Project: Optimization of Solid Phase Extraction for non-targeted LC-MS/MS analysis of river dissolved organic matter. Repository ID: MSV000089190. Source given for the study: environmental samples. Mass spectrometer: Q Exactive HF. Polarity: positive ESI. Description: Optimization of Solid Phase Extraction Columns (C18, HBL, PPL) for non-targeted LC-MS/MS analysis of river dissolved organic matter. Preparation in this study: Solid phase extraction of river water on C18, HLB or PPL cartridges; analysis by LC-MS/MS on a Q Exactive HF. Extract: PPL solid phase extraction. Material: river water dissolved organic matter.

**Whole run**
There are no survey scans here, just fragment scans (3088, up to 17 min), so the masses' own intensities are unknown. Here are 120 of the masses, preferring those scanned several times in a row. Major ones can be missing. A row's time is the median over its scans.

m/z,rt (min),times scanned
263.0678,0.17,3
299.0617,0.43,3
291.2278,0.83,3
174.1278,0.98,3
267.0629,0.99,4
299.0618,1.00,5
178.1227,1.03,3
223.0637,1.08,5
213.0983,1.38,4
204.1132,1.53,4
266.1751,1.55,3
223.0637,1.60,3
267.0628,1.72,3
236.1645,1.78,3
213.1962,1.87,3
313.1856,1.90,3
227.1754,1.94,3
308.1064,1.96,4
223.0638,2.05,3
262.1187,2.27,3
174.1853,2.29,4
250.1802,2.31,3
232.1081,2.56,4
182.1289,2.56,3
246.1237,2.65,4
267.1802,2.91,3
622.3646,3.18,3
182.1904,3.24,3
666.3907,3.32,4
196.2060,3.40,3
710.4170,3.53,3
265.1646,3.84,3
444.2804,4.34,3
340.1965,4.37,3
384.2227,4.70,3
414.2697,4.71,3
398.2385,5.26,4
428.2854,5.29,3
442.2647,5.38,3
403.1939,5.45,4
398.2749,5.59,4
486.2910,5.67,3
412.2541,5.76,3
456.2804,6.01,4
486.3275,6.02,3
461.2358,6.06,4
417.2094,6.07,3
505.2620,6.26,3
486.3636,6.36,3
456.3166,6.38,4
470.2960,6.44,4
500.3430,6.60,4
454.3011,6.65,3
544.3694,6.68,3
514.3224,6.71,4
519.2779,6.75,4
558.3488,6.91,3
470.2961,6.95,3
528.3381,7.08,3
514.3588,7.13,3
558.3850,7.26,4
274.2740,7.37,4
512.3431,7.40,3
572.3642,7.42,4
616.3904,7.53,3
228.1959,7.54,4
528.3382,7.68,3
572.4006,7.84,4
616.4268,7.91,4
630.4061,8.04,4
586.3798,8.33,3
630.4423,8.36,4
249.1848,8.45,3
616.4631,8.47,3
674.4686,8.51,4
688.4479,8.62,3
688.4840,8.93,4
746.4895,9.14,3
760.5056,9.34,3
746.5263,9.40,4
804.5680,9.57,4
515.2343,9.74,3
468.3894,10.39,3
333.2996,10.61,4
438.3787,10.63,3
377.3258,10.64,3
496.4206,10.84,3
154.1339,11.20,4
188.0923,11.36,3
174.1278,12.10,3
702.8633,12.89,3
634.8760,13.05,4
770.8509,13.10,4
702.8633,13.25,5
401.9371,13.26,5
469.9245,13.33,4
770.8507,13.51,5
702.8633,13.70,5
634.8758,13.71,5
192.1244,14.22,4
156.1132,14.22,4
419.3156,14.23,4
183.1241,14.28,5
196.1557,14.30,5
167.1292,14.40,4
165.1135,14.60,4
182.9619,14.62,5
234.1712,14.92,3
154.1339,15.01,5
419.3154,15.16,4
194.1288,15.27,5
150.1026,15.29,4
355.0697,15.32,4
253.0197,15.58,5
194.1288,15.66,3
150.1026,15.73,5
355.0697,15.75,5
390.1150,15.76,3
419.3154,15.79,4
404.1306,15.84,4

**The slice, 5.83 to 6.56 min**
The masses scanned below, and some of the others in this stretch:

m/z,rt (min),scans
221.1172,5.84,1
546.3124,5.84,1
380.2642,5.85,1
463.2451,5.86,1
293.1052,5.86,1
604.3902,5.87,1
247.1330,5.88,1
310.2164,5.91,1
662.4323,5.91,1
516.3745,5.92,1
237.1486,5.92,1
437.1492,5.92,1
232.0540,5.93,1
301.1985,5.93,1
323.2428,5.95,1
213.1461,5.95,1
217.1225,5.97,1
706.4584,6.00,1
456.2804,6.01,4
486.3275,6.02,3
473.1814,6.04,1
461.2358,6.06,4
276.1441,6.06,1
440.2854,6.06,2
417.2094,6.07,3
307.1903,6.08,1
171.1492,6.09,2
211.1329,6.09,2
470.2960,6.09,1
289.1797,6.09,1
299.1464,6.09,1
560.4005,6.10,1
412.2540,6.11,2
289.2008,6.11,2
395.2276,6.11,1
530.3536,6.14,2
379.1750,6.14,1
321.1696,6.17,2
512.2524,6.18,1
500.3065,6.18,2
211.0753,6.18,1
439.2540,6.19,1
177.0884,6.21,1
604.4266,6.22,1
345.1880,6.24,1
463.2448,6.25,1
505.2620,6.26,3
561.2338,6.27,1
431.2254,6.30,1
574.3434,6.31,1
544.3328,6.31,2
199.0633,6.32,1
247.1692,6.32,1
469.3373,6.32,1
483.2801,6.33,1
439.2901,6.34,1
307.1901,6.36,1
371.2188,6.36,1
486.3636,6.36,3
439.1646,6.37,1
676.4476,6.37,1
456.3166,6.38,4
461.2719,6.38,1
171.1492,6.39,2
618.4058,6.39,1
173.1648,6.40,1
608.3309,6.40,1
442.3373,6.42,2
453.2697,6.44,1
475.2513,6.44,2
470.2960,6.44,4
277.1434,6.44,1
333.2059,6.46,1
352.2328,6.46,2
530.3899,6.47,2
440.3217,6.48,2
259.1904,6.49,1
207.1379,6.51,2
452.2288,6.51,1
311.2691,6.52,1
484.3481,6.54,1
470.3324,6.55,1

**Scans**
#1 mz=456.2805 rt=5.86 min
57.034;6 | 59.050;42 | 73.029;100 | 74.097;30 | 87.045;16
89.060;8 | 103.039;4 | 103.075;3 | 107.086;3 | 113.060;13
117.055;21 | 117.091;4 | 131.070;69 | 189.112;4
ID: Tentative composition C20H42NO10+. Confidence 0.83. Class: Carboxylic acids and derivatives.
Peak formulas, by exact mass: 189.112 C9H17O4+ | 131.070 C6H11O3+ | 117.055 C5H9O3+ | 113.060 C6H9O2+ | 89.060 C4H9O2+ | 87.045 C4H7O2+ | 73.029 C3H5O2+ | 59.050 C3H7O+ | 57.034 C3H5O+

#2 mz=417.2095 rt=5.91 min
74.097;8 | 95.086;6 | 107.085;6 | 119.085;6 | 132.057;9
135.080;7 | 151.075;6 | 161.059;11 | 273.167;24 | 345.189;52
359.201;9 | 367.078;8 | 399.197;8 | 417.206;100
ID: Small ions: 119.085 C9H11+, 95.086 C7H11+, 74.097 C4H12N+.

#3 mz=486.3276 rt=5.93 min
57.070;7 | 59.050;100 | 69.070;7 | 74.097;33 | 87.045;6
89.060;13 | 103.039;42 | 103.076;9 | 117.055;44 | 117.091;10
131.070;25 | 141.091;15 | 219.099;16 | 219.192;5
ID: Tentative composition C22H48NO10+. Confidence 0.89. Class: Carboxylic acids and derivatives.
Peak formulas, by exact mass: 141.091 C8H13O2+ | 131.070 C6H11O3+ | 117.091 C6H13O2+ | 117.055 C5H9O3+ | 103.076 C5H11O2+ | 103.039 C4H7O3+ | 89.060 C4H9O2+ | 87.045 C4H7O2+ | 69.070 C5H9+ | 59.050 C3H7O+ | 57.070 C4H9+

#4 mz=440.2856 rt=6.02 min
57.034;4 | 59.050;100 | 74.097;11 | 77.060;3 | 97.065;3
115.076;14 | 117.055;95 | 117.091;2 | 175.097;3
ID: Likely formula C20H38O9 ([M+NH4]+, ion C20H42NO9+). Confidence 0.85.
Peak formulas, by exact mass: 117.055 C5H9O3+ | 115.076 C6H11O2+ | 59.050 C3H7O+

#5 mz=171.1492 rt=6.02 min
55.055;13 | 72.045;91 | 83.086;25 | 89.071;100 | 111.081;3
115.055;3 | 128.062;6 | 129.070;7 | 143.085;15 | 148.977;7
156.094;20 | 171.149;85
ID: Tentatively 3-Cyclohexyl-1,1-dimethylurea, CN(C)C(=O)NC1CCCCC1 (C9H18N2O, [M+H]+). Confidence 0.54.
Chance of each structure for C9H18N2O [M+H]+: 54% 3-Cyclohexyl-1,1-dimethylurea, CN(C)C(=O)NC1CCCCC1 | 46% not listed
Peak formulas, by exact mass: 171.149 precursor | 89.071 C3H9N2O+ loss of C6H10 | 83.086 C6H11+ loss of C3H8N2O | 72.045 C3H6NO+ loss of C6H13N | 55.055 C4H7+ loss of C5H12N2O

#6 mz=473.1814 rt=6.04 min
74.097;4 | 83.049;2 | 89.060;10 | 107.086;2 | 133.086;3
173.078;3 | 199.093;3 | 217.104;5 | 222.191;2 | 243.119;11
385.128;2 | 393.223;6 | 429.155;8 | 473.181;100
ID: Small ions: 133.086 C6H13O3+, 107.086 C8H11+, 89.060 C4H9O2+, 83.049 C5H7O+, 74.097 C4H12N+. Possible markers: 133.086 (polyethylene glycol unit), 89.060 (polyethylene glycol unit).

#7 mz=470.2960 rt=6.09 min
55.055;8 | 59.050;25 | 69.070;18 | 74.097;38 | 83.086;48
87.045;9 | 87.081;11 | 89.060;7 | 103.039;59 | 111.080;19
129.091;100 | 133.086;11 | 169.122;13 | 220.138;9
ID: Tentative composition C21H44NO10+. This spectrum alone may not be enough to confirm it. Confidence 0.64.
Peak formulas, by exact mass: 169.122 C10H17O2+ | 133.086 C6H13O3+ | 129.091 C7H13O2+ | 111.080 C7H11O+ | 103.039 C4H7O3+ | 89.060 C4H9O2+ | 87.081 C5H11O+ | 87.045 C4H7O2+ | 83.086 C6H11+ | 69.070 C5H9+ | 59.050 C3H7O+ | 55.055 C4H7+

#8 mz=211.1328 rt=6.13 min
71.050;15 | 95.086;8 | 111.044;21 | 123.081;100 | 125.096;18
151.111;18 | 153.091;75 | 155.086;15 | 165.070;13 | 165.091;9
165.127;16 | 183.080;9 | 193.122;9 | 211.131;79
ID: Neutral losses: CH2O2 to 165.127, C2H4O2 to 151.111. Ranked ion formulas (unconfirmed): C12H19O3+, score 0.88. Assuming C12H19O3+: fragments: 193.122 C12H17O2+, 165.127 C11H17O+, 165.091 C10H13O2+, 153.091 C9H13O2+, 151.111 C10H15O+, 125.096 C8H13O+, 123.081 C8H11O+, 111.044 C6H7O2+, 95.086 C7H11+, 71.050 C4H7O+. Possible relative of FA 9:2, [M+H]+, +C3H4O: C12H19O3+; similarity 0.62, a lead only.

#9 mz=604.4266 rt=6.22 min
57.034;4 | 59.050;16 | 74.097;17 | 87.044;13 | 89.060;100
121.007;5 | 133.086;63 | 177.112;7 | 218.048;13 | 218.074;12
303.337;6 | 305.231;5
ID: Likely formula C28H58O12 ([M+NH4]+, ion C28H62NO12+). Confidence 0.89.
Chance of each structure for C28H58O12 [M+NH4]+: 9% CC(CO)OCC(C)OCC(C)OCC(C)OCC(C)OCC(C)OCCOCCOCCOCCOCCO (in silico) | 4% CC(O)COC(C)COC(C)COC(C)COC(C)COC(C)COCCOCCOCCOCCOCCO (in silico) | 87% not listed
Peak formulas, by exact mass: 177.112 C8H17O4+ | 133.086 C6H13O3+ | 89.060 C4H9O2+ | 87.044 C4H7O2+ | 59.050 C3H7O+ | 57.034 C3H5O+

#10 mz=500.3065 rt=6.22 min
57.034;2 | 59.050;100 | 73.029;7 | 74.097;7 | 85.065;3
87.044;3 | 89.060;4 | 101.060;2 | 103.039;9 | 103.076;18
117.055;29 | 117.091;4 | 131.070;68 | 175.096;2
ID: Likely formula C22H42O11 ([M+NH4]+, ion C22H46NO11+). Confidence 0.99. Class: Carboxylic acids and derivatives.
Peak formulas, by exact mass: 131.070 C6H11O3+ | 117.091 C6H13O2+ | 117.055 C5H9O3+ | 103.076 C5H11O2+ | 103.039 C4H7O3+ | 89.060 C4H9O2+ | 73.029 C3H5O2+ | 59.050 C3H7O+

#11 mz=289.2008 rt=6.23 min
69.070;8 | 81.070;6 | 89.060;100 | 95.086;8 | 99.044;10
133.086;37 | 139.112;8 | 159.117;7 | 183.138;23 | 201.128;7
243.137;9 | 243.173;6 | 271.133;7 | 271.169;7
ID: Composition C15H29O5+; not identified further. Confidence 0.94.
Peak formulas, by exact mass: 201.128 C14H17O+ | 183.138 C11H19O2+ loss of C4H10O3 | 159.117 C12H15+ | 139.112 C9H15O+ loss of C6H14O4 | 133.086 C6H13O3+ loss of C9H16O2 | 99.044 C5H7O2+ loss of C10H22O3 | 95.086 C7H11+ loss of C8H18O5 | 89.060 C4H9O2+ | 81.070 C6H9+ | 69.070 C5H9+

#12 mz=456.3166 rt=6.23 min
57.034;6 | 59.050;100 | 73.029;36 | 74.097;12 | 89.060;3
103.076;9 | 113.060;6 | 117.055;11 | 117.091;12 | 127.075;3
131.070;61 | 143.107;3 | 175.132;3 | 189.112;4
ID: Likely formula C21H42O9 ([M+NH4]+, ion C21H46NO9+). Confidence 0.95.
Chance of each structure for C21H42O9 [M+NH4]+: 8% CC(O)COC(C)COC(C)COC(C)COC(C)COC(C)COCCC(=O)O | 6% CC(O)COC(C)COC(C)COC(C)COC(C)COC(C)COC(C)C(=O)O (in silico) | 86% not listed
Peak formulas, by exact mass: 131.070 C6H11O3+ | 117.091 C6H13O2+ | 117.055 C5H9O3+ | 113.060 C6H9O2+ | 103.076 C5H11O2+ | 73.029 C3H5O2+ | 59.050 C3H7O+ | 57.034 C3H5O+

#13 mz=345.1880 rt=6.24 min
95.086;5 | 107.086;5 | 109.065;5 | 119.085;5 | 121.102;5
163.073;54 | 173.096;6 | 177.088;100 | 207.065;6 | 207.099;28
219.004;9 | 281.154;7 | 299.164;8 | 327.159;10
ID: Small ions: 119.085 C9H11+, 109.065 C7H9O+, 95.086 C7H11+.

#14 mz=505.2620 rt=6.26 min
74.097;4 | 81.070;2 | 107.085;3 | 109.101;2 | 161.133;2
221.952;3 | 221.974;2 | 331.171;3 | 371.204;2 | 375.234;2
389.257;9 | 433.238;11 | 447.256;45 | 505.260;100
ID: Appears at about the same time as scan 10, and the two masses fit one molecule, C22H42O11, as [M+NH4]+ there and [M+Na]+ here. So this ion is probably C22H42NaO11+.
Chance of each structure for C22H42O11 [M+Na]+: 42% C=CCOCCOCCOCCOCCOCCOCCOCCOCCOCCC(=O)O | 17% CCCCCC(=O)OCCOCCOCCOCCOCCOCCOCCOCC(=O)O | 8% O=C(O)CCOCCOCCOCCOCCOCCOCCOCCOC1CCCCO1 | 33% not listed
Peak formulas, by exact mass: 505.260 precursor | 447.256 C20H40NaO9+ loss of C2H2O2 | 371.204 C17H32NaO7+ loss of C5H10O4 | 161.133 C12H17+ | 109.101 C8H13+ | 107.085 C8H11+ | 81.070 C6H9+

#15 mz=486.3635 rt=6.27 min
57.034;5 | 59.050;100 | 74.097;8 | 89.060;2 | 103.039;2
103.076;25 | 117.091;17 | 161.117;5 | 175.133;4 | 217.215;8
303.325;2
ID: Likely formula C23H48O9 ([M+NH4]+, ion C23H52NO9+). Confidence 0.96. Class: Organooxygen compounds.
Chance of each structure for C23H48O9 [M+NH4]+: 9% CC(O)COC(C)COC(C)COC(C)COC(C)COC(C)COC(C)COCCO (in silico) | 3% CC(CO)OCC(C)OCC(C)OCC(C)OCC(C)OCC(C)OCC(C)OCCO (in silico) | 88% not listed
Peak formulas, by exact mass: 161.117 C8H17O3+ | 117.091 C6H13O2+ | 103.076 C5H11O2+ | 59.050 C3H7O+ | 57.034 C3H5O+

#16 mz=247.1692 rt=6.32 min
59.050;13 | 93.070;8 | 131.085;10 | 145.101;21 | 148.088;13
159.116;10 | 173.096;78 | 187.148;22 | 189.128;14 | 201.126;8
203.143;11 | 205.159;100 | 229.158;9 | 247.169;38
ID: Composition C16H23O2+; not identified further. Confidence 1.00.
Peak formulas, by exact mass: 247.169 precursor | 229.158 C16H21O+ loss of H2O | 205.159 C14H21O+ loss of C2H2O | 203.143 C14H19O+ loss of C2H4O | 189.128 C13H17O+ loss of C3H6O | 187.148 C14H19+ loss of C2H4O2 | 173.096 C12H13O+ loss of C4H10O | 159.116 C12H15+ loss of C4H8O2 | 148.088 C10H12O+• | 145.101 C11H13+ loss of C5H10O2 | 131.085 C10H11+ loss of C6H12O2 | 93.070 C7H9+ loss of C9H14O2 | 59.050 C3H7O+ loss of C13H16O

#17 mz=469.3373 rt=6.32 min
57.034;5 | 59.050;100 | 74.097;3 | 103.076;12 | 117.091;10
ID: Appears at about the same time as scan 15, and the two masses fit one molecule, C23H48O9, as [M+NH4]+ there and [M+H]+ here. So this ion is probably C23H49O9+.
Peak formulas, by exact mass: 117.091 C6H13O2+ | 103.076 C5H11O2+ | 59.050 C3H7O+ | 57.034 C3H5O+

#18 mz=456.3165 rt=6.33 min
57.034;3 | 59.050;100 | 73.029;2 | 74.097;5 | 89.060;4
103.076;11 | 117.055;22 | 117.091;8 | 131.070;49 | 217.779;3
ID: Likely formula C21H42O9 ([M+NH4]+, ion C21H46NO9+). Confidence 0.96.
Chance of each structure for C21H42O9 [M+NH4]+: 15% CC(O)COC(C)COC(C)COC(C)COC(C)COC(C)COC(C)C(=O)O (in silico) | 5% CC(O)COC(C)COC(C)COC(C)COC(C)COC(C)COCCC(=O)O | 80% not listed
Peak formulas, by exact mass: 131.070 C6H11O3+ | 117.091 C6H13O2+ | 117.055 C5H9O3+ | 103.076 C5H11O2+ | 89.060 C4H9O2+ | 59.050 C3H7O+

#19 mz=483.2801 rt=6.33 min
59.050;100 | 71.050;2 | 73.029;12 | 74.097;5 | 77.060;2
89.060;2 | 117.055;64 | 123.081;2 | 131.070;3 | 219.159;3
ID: Tentative composition C22H43O11+. Another ion of the same compound would help confirm this. Confidence 0.88.
Peak formulas, by exact mass: 117.055 C5H9O3+ | 73.029 C3H5O2+ | 59.050 C3H7O+

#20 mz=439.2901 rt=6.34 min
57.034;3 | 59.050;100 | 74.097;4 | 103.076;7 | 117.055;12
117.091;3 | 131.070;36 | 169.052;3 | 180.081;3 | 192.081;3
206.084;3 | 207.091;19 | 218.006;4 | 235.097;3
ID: Elutes with scan 12, and the two masses fit one molecule, C21H42O9, as [M+NH4]+ there and [M+H]+ here. That would make the ion C21H43O9+.
Chance of each structure for C21H42O9 [M+H]+: 17% CC(O)COC(C)COC(C)COC(C)COC(C)COC(C)COC(C)C(=O)O (in silico) | 8% CC(O)COC(C)COC(C)COC(C)COC(C)COC(C)COCCC(=O)O | 75% not listed
Peak formulas, by exact mass: 131.070 C6H11O3+ | 117.055 C5H9O3+ | 103.076 C5H11O2+ | 59.050 C3H7O+

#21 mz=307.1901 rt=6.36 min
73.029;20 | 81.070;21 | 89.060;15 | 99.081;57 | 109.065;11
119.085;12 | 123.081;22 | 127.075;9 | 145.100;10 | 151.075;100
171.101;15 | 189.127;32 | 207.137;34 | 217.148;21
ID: Likely formula C18H26O4 ([M+H]+, ion C18H27O4+). Confidence 0.91.
Peak formulas, by exact mass: 207.137 C13H19O2+ loss of C5H8O2 | 189.127 C13H17O+ loss of C5H10O3 | 171.101 C9H15O3+ loss of C9H12O | 151.075 C9H11O2+ loss of C9H16O2 | 145.100 C11H13+ loss of C7H14O4 | 127.075 C7H11O2+ loss of C11H16O2 | 123.081 C8H11O+ loss of C10H16O3 | 119.085 C9H11+ loss of C9H16O4 | 109.065 C7H9O+ loss of C11H18O3 | 99.081 C6H11O+ | 81.070 C6H9+ | 73.029 C3H5O2+

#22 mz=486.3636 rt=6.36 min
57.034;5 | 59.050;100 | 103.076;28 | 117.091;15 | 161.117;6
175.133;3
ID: Likely formula C23H48O9 ([M+NH4]+, ion C23H52NO9+). Confidence 0.97. Class: Organooxygen compounds.
Chance of each structure for C23H48O9 [M+NH4]+: 9% CC(O)COC(C)COC(C)COC(C)COC(C)COC(C)COC(C)COCCO (in silico) | 3% CC(CO)OCC(C)OCC(C)OCC(C)OCC(C)OCC(C)OCC(C)OCCO (in silico) | 88% not listed
Peak formulas, by exact mass: 161.117 C8H17O3+ | 117.091 C6H13O2+ | 103.076 C5H11O2+ | 59.050 C3H7O+ | 57.034 C3H5O+

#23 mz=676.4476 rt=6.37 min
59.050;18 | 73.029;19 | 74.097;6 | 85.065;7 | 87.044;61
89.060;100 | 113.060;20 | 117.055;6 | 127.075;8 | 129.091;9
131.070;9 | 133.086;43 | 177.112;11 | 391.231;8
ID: Likely formula C31H62O14 ([M+NH4]+, ion C31H66NO14+). Confidence 0.97.
Peak formulas, by exact mass: 177.112 C8H17O4+ | 133.086 C6H13O3+ | 131.070 C6H11O3+ | 129.091 C7H13O2+ | 127.075 C7H11O2+ | 117.055 C5H9O3+ | 113.060 C6H9O2+ | 89.060 C4H9O2+ | 87.044 C4H7O2+ | 85.065 C5H9O+ | 73.029 C3H5O2+ | 59.050 C3H7O+

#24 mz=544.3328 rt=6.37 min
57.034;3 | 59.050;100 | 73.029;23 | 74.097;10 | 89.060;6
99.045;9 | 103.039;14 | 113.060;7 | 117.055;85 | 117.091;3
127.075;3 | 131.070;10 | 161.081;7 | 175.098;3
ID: Likely formula C24H46O12 ([M+NH4]+, ion C24H50NO12+). Confidence 0.96. Class: Carboxylic acids and derivatives.
Chance of each structure for C24H46O12 [M+NH4]+: 18% COC(=O)COCCOCCOCCOCCOCCOCCOCCOCCC(=O)OC(C)(C)C | 6% CCOC(=O)CCOCCOCCOCCOCCOCCOCCOCCOCCC(=O)OCC | 5% CC(C)(C)OC(=O)CCOCCOCCOCCOCCOCCOCCOCCOCCC(=O)O | 4% COC(=O)CCOCCOCCOCCOCCOCCOCCOCCOCC(=O)OC(C)(C)C | 67% not listed
Peak formulas, by exact mass: 161.081 C7H13O4+ | 131.070 C6H11O3+ | 117.055 C5H9O3+ | 113.060 C6H9O2+ | 103.039 C4H7O3+ | 99.045 C5H7O2+ | 89.060 C4H9O2+ | 73.029 C3H5O2+ | 59.050 C3H7O+

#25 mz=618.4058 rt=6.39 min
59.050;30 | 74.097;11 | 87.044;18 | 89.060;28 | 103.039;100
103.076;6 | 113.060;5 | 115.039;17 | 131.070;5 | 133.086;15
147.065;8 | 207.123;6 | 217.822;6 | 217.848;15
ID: Likely formula C28H56O13 ([M+NH4]+, ion C28H60NO13+). Confidence 0.96. Class: Carboxylic acids and derivatives.
Peak formulas, by exact mass: 207.123 C9H19O5+ | 147.065 C6H11O4+ | 133.086 C6H13O3+ | 131.070 C6H11O3+ | 115.039 C5H7O3+ | 113.060 C6H9O2+ | 103.076 C5H11O2+ | 103.039 C4H7O3+ | 89.060 C4H9O2+ | 87.044 C4H7O2+ | 59.050 C3H7O+

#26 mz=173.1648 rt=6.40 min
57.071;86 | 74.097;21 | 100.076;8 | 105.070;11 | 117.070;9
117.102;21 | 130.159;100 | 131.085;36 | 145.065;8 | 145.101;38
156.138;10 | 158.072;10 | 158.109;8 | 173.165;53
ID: Likely formula C9H20N2O ([M+H]+, ion C9H21N2O+). Confidence 0.97. Class: Organic carbonic acids and derivatives.
Chance of each structure for C9H20N2O [M+H]+: 21% 1,1-dibutylurea, CCCCN(CCCC)C(N)=O | 79% not listed
Peak formulas, by exact mass: 173.165 precursor | 156.138 C9H18NO+ loss of NH3 | 130.159 C8H20N+ loss of HNCO | 117.102 C5H13N2O+ loss of C4H8 | 100.076 C5H10NO+ loss of C4H11N | 74.097 C4H12N+ loss of C5H9NO | 57.071 C4H9+ loss of C5H12N2O

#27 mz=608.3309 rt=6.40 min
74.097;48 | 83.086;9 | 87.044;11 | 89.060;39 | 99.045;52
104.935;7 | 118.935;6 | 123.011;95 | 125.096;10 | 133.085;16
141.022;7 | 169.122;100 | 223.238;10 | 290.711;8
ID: Small ions: 169.122 C10H17O2+, 125.096 C8H13O+, 89.060 C4H9O2+, 87.044 C4H7O2+, 83.086 C6H11+. Possible markers: 89.060 (polyethylene glycol unit).

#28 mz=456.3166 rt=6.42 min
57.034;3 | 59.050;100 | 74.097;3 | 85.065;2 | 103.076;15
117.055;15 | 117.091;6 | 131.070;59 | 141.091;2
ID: Likely formula C21H42O9 ([M+NH4]+, ion C21H46NO9+). Confidence 0.97.
Chance of each structure for C21H42O9 [M+NH4]+: 6% CC(O)COC(C)COC(C)COC(C)COC(C)COC(C)COC(C)C(=O)O (in silico) | 4% CC(O)COC(C)COC(C)COC(C)COC(C)COC(C)COCCC(=O)O | 90% not listed
Peak formulas, by exact mass: 131.070 C6H11O3+ | 117.091 C6H13O2+ | 117.055 C5H9O3+ | 103.076 C5H11O2+ | 59.050 C3H7O+

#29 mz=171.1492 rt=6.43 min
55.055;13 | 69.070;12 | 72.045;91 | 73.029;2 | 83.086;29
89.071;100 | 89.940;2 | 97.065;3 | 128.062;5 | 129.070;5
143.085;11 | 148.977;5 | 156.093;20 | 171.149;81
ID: Likely formula C9H18N2O ([M+H]+, ion C9H19N2O+). Confidence 0.90.
Chance of each structure for C9H18N2O [M+H]+: 37% 3-Cyclohexyl-1,1-dimethylurea, CN(C)C(=O)NC1CCCCC1 | 63% not listed
Peak formulas, by exact mass: 171.149 precursor | 89.071 C3H9N2O+ loss of C6H10 | 83.086 C6H11+ loss of C3H8N2O | 72.045 C3H6NO+ loss of C6H13N | 69.070 C5H9+ loss of C4H10N2O | 55.055 C4H7+ loss of C5H12N2O

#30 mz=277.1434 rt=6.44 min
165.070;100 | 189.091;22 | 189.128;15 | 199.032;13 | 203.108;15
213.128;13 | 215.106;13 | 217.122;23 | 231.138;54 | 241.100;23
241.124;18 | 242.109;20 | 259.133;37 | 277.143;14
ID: Composition C16H21O4+; not identified further. Confidence 1.00.
Chance of each structure for C16H20O4 [M+H]+: 9% CC1=C(C)C(=O)C(CCC2(C)CCC(=O)O2)=C(C)C1=O | 5% CC(=CCC1=C(C)C(=O)C(C)=C(C)C1=O)CCC(=O)O | 4% CC1=C2CC3(C)C(=CC(O)C(O)C3C)C(C)=C2OC1=O | 82% not listed
Peak formulas, by exact mass: 277.143 precursor | 259.133 C16H19O3+ loss of H2O | 231.138 C15H19O2+ loss of CH2O2 | 217.122 C14H17O2+ loss of C2H4O2 | 215.106 C14H15O2+ loss of C2H6O2 | 213.128 C15H17O+ loss of CH2O2 + H2O | 203.108 C13H15O2+ loss of C3H6O2 | 189.128 C13H17O+ loss of C3H4O3 | 189.091 C12H13O2+ loss of C4H8O2 | 165.070 C13H9+

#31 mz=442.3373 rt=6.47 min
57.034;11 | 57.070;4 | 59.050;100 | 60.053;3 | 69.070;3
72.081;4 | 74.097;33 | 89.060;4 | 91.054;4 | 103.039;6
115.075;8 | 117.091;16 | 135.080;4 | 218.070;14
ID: Composition C21H48NO8+; not identified further. Confidence 0.93. Class: Organooxygen compounds.
Peak formulas, by exact mass: 117.091 C6H13O2+ | 115.075 C6H11O2+ | 103.039 C4H7O3+ | 91.054 C7H7+ | 59.050 C3H7O+ | 57.034 C3H5O+

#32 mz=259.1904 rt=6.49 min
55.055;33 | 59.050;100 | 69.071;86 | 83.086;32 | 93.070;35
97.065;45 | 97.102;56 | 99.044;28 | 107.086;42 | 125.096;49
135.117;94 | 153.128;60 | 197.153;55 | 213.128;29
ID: Composition C14H27O4+; not identified further. Confidence 0.97.
Chance of each structure for C14H26O4 [M+H]+: 13% C=CCCCCCCCC(=O)OCCOCCO (in silico) | 4% 1,4,7-trioxacycloheptadecan-8-one, O=C1CCCCCCCCCOCCOCCO1 | 83% not listed
Peak formulas, by exact mass: 197.153 C12H21O2+ loss of C2H6O2 | 153.128 C10H17O+ loss of C4H10O3 | 135.117 C10H15+ | 125.096 C8H13O+ loss of C6H14O3 | 107.086 C8H11+ | 99.044 C5H7O2+ loss of C9H20O2 | 97.102 C7H13+ loss of C7H14O4 | 97.065 C6H9O+ loss of C8H18O3 | 93.070 C7H9+ | 83.086 C6H11+ loss of C8H16O4 | 69.071 C5H9+ loss of C9H18O4 | 59.050 C3H7O+ | 55.055 C4H7+

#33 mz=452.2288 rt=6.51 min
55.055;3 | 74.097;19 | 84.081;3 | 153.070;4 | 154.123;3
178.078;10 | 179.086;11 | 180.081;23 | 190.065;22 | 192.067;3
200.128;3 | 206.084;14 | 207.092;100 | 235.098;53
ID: Valeryl-4-hydroxyvalsartan, C24H29N5O4, [M+H]+, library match (level 2). SMILES CC(O)CCC(=O)N(Cc1ccc(-c2ccccc2-c2nn[nH]n2)cc1)C(C(=O)O)C(C)C.
Peak formulas, by exact mass: 207.092 C14H11N2+ | 206.084 C14H10N2+• | 200.128 C10H18NO3+ | 190.065 C14H8N+ | 180.081 C13H10N+ | 179.086 C14H11+ | 154.123 C9H16NO+ | 153.070 C12H9+ | 84.081 C5H10N+ | 55.055 C4H7+

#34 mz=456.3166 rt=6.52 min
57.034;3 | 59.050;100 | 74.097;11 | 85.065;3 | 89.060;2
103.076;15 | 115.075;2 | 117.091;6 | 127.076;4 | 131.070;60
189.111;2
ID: Likely formula C21H42O9 ([M+NH4]+, ion C21H46NO9+). Confidence 0.97.
Chance of each structure for C21H42O9 [M+NH4]+: 6% CC(O)COC(C)COC(C)COC(C)COC(C)COC(C)COC(C)C(=O)O (in silico) | 4% CC(O)COC(C)COC(C)COC(C)COC(C)COC(C)COCCC(=O)O | 90% not listed
Peak formulas, by exact mass: 131.070 C6H11O3+ | 127.076 C7H11O2+ | 117.091 C6H13O2+ | 103.076 C5H11O2+ | 59.050 C3H7O+

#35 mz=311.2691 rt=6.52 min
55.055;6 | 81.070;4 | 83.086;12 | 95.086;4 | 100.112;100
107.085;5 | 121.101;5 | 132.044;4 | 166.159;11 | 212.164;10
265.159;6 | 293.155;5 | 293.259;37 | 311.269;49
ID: Composition C18H35N2O2+; not identified further. Confidence 0.99.
Peak formulas, by exact mass: 311.269 precursor | 293.259 C18H33N2O+ loss of H2O | 212.164 C12H22NO2+ loss of C6H13N | 166.159 C11H20N+ loss of C7H15NO2 | 121.101 C9H13+ loss of C9H22N2O2 | 107.085 C8H11+ | 100.112 C6H14N+ | 83.086 C6H11+ | 55.055 C4H7+

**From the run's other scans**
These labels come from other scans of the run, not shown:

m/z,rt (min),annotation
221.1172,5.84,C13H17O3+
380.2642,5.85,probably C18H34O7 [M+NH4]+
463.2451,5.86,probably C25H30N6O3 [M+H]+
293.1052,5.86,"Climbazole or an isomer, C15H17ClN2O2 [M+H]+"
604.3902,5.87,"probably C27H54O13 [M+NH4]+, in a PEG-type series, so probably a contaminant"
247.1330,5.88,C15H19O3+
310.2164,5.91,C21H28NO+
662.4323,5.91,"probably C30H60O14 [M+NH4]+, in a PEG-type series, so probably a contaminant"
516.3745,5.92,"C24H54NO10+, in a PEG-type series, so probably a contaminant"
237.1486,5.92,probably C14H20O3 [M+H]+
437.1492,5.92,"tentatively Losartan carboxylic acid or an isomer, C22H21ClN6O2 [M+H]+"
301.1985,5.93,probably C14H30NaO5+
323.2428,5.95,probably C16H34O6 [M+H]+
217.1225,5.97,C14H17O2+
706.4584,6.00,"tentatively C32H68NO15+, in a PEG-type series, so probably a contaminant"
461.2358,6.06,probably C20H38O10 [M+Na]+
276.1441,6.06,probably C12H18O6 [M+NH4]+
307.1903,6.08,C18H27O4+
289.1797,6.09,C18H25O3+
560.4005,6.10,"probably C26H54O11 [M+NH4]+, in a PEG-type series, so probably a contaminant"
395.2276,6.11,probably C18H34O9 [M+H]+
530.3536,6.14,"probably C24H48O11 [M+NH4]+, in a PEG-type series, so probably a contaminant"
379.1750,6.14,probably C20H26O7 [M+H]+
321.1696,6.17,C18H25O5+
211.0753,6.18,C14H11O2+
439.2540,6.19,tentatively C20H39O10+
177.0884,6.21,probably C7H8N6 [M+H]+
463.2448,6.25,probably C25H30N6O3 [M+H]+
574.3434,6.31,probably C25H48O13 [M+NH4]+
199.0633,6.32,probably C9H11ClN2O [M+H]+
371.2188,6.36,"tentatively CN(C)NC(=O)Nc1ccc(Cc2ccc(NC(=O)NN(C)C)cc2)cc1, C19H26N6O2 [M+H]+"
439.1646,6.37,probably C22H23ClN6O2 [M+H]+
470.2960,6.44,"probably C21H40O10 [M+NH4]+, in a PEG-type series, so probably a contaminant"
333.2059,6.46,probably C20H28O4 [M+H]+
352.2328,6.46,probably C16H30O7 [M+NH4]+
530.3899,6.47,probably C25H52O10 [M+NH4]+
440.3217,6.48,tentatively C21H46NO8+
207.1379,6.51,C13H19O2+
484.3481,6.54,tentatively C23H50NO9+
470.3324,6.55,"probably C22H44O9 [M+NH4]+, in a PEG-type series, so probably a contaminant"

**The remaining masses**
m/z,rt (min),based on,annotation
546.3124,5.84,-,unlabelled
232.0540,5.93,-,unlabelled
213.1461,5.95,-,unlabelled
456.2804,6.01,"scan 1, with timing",probably [M+NH4]+ of the molecule that gives 461.2358 (C20H38O10)
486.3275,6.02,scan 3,"tentatively C22H48NO10+, in a PEG-type series, so probably a contaminant"
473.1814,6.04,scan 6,unlabelled
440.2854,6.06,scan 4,probably C20H38O9 [M+NH4]+
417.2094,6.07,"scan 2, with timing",probably [M+Na]+ of the molecule that gives 395.2276 (C18H34O9)
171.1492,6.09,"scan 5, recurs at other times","tentatively 3-Cyclohexyl-1,1-dimethylurea, C9H18N2O [M+H]+ (perhaps background, or a peak's tail)"
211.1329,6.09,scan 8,unlabelled
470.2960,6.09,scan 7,tentatively C21H44NO10+
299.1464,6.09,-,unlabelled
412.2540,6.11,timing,probably [M+NH4]+ of the molecule that gives 395.2276 (C18H34O9)
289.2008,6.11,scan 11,C15H29O5+
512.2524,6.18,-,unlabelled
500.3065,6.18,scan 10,probably C22H42O11 [M+NH4]+
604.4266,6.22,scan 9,"probably C28H58O12 [M+NH4]+, in a PEG-type series, so probably a contaminant"
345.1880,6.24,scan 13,unlabelled
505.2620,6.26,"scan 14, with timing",probably [M+Na]+ of the molecule that gives 500.3065 (C22H42O11)
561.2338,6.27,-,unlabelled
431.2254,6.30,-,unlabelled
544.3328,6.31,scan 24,probably C24H46O12 [M+NH4]+
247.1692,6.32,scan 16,C16H23O2+
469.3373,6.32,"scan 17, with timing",probably [M+H]+ of the molecule that gives 486.3636 (C23H48O9)
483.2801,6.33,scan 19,tentatively C22H43O11+
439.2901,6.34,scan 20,probably C21H42O9 [M+H]+
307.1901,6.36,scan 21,probably C18H26O4 [M+H]+
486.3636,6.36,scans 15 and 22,probably C23H48O9 [M+NH4]+
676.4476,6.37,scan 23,probably C31H62O14 [M+NH4]+
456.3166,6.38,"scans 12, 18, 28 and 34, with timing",probably [M+NH4]+ of the molecule that gives 439.2901 (C21H42O9)
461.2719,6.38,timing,probably [M+Na]+ of the molecule that gives 439.2901 (C21H42O9)
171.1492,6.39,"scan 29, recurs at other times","probably C9H18N2O [M+H]+ (perhaps background, or a peak's tail)"
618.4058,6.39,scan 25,"probably C28H56O13 [M+NH4]+, in a PEG-type series, so probably a contaminant"
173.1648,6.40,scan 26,probably C9H20N2O [M+H]+
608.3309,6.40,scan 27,unlabelled
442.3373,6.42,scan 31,C21H48NO8+
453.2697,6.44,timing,"probably [M+H]+ of the molecule that gives 470.2960 (C21H40O10), in a PEG-type series, so probably a contaminant"
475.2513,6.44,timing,"probably [M+Na]+ of the molecule that gives 470.2960 (C21H40O10), in a PEG-type series, so probably a contaminant"
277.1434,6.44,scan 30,C16H21O4+
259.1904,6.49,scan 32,C14H27O4+
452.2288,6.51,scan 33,"putatively Valeryl-4-hydroxyvalsartan, C24H29N5O4 [M+H]+"
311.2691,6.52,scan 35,C18H35N2O2+

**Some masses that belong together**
- At 6.06 min, 2 masses probably come from one molecule, C20H38O10: 461.2358 [M+Na]+ and 456.2804 [M+NH4]+.
- At 6.11 min, 3 masses probably come from one molecule, C18H34O9: 395.2276 [M+H]+, 417.2094 [M+Na]+ and 412.2540 [M+NH4]+.
- At 6.18 min, 2 masses probably come from one molecule, C22H42O11: 500.3065 [M+NH4]+ and 505.2620 [M+Na]+.
- At 6.34 min, 3 masses probably come from one molecule, C21H42O9: 439.2901 [M+H]+, 461.2719 [M+Na]+ and 456.3166 [M+NH4]+.
- At 6.36 min, 2 masses probably come from one molecule, C23H48O9: 486.3636 [M+NH4]+ and 469.3373 [M+H]+.
- At 6.44 min, 3 masses probably come from one molecule, C21H40O10, in a PEG-type series, so probably a contaminant: 470.2960 [M+NH4]+, 453.2697 [M+H]+ and 475.2513 [M+Na]+.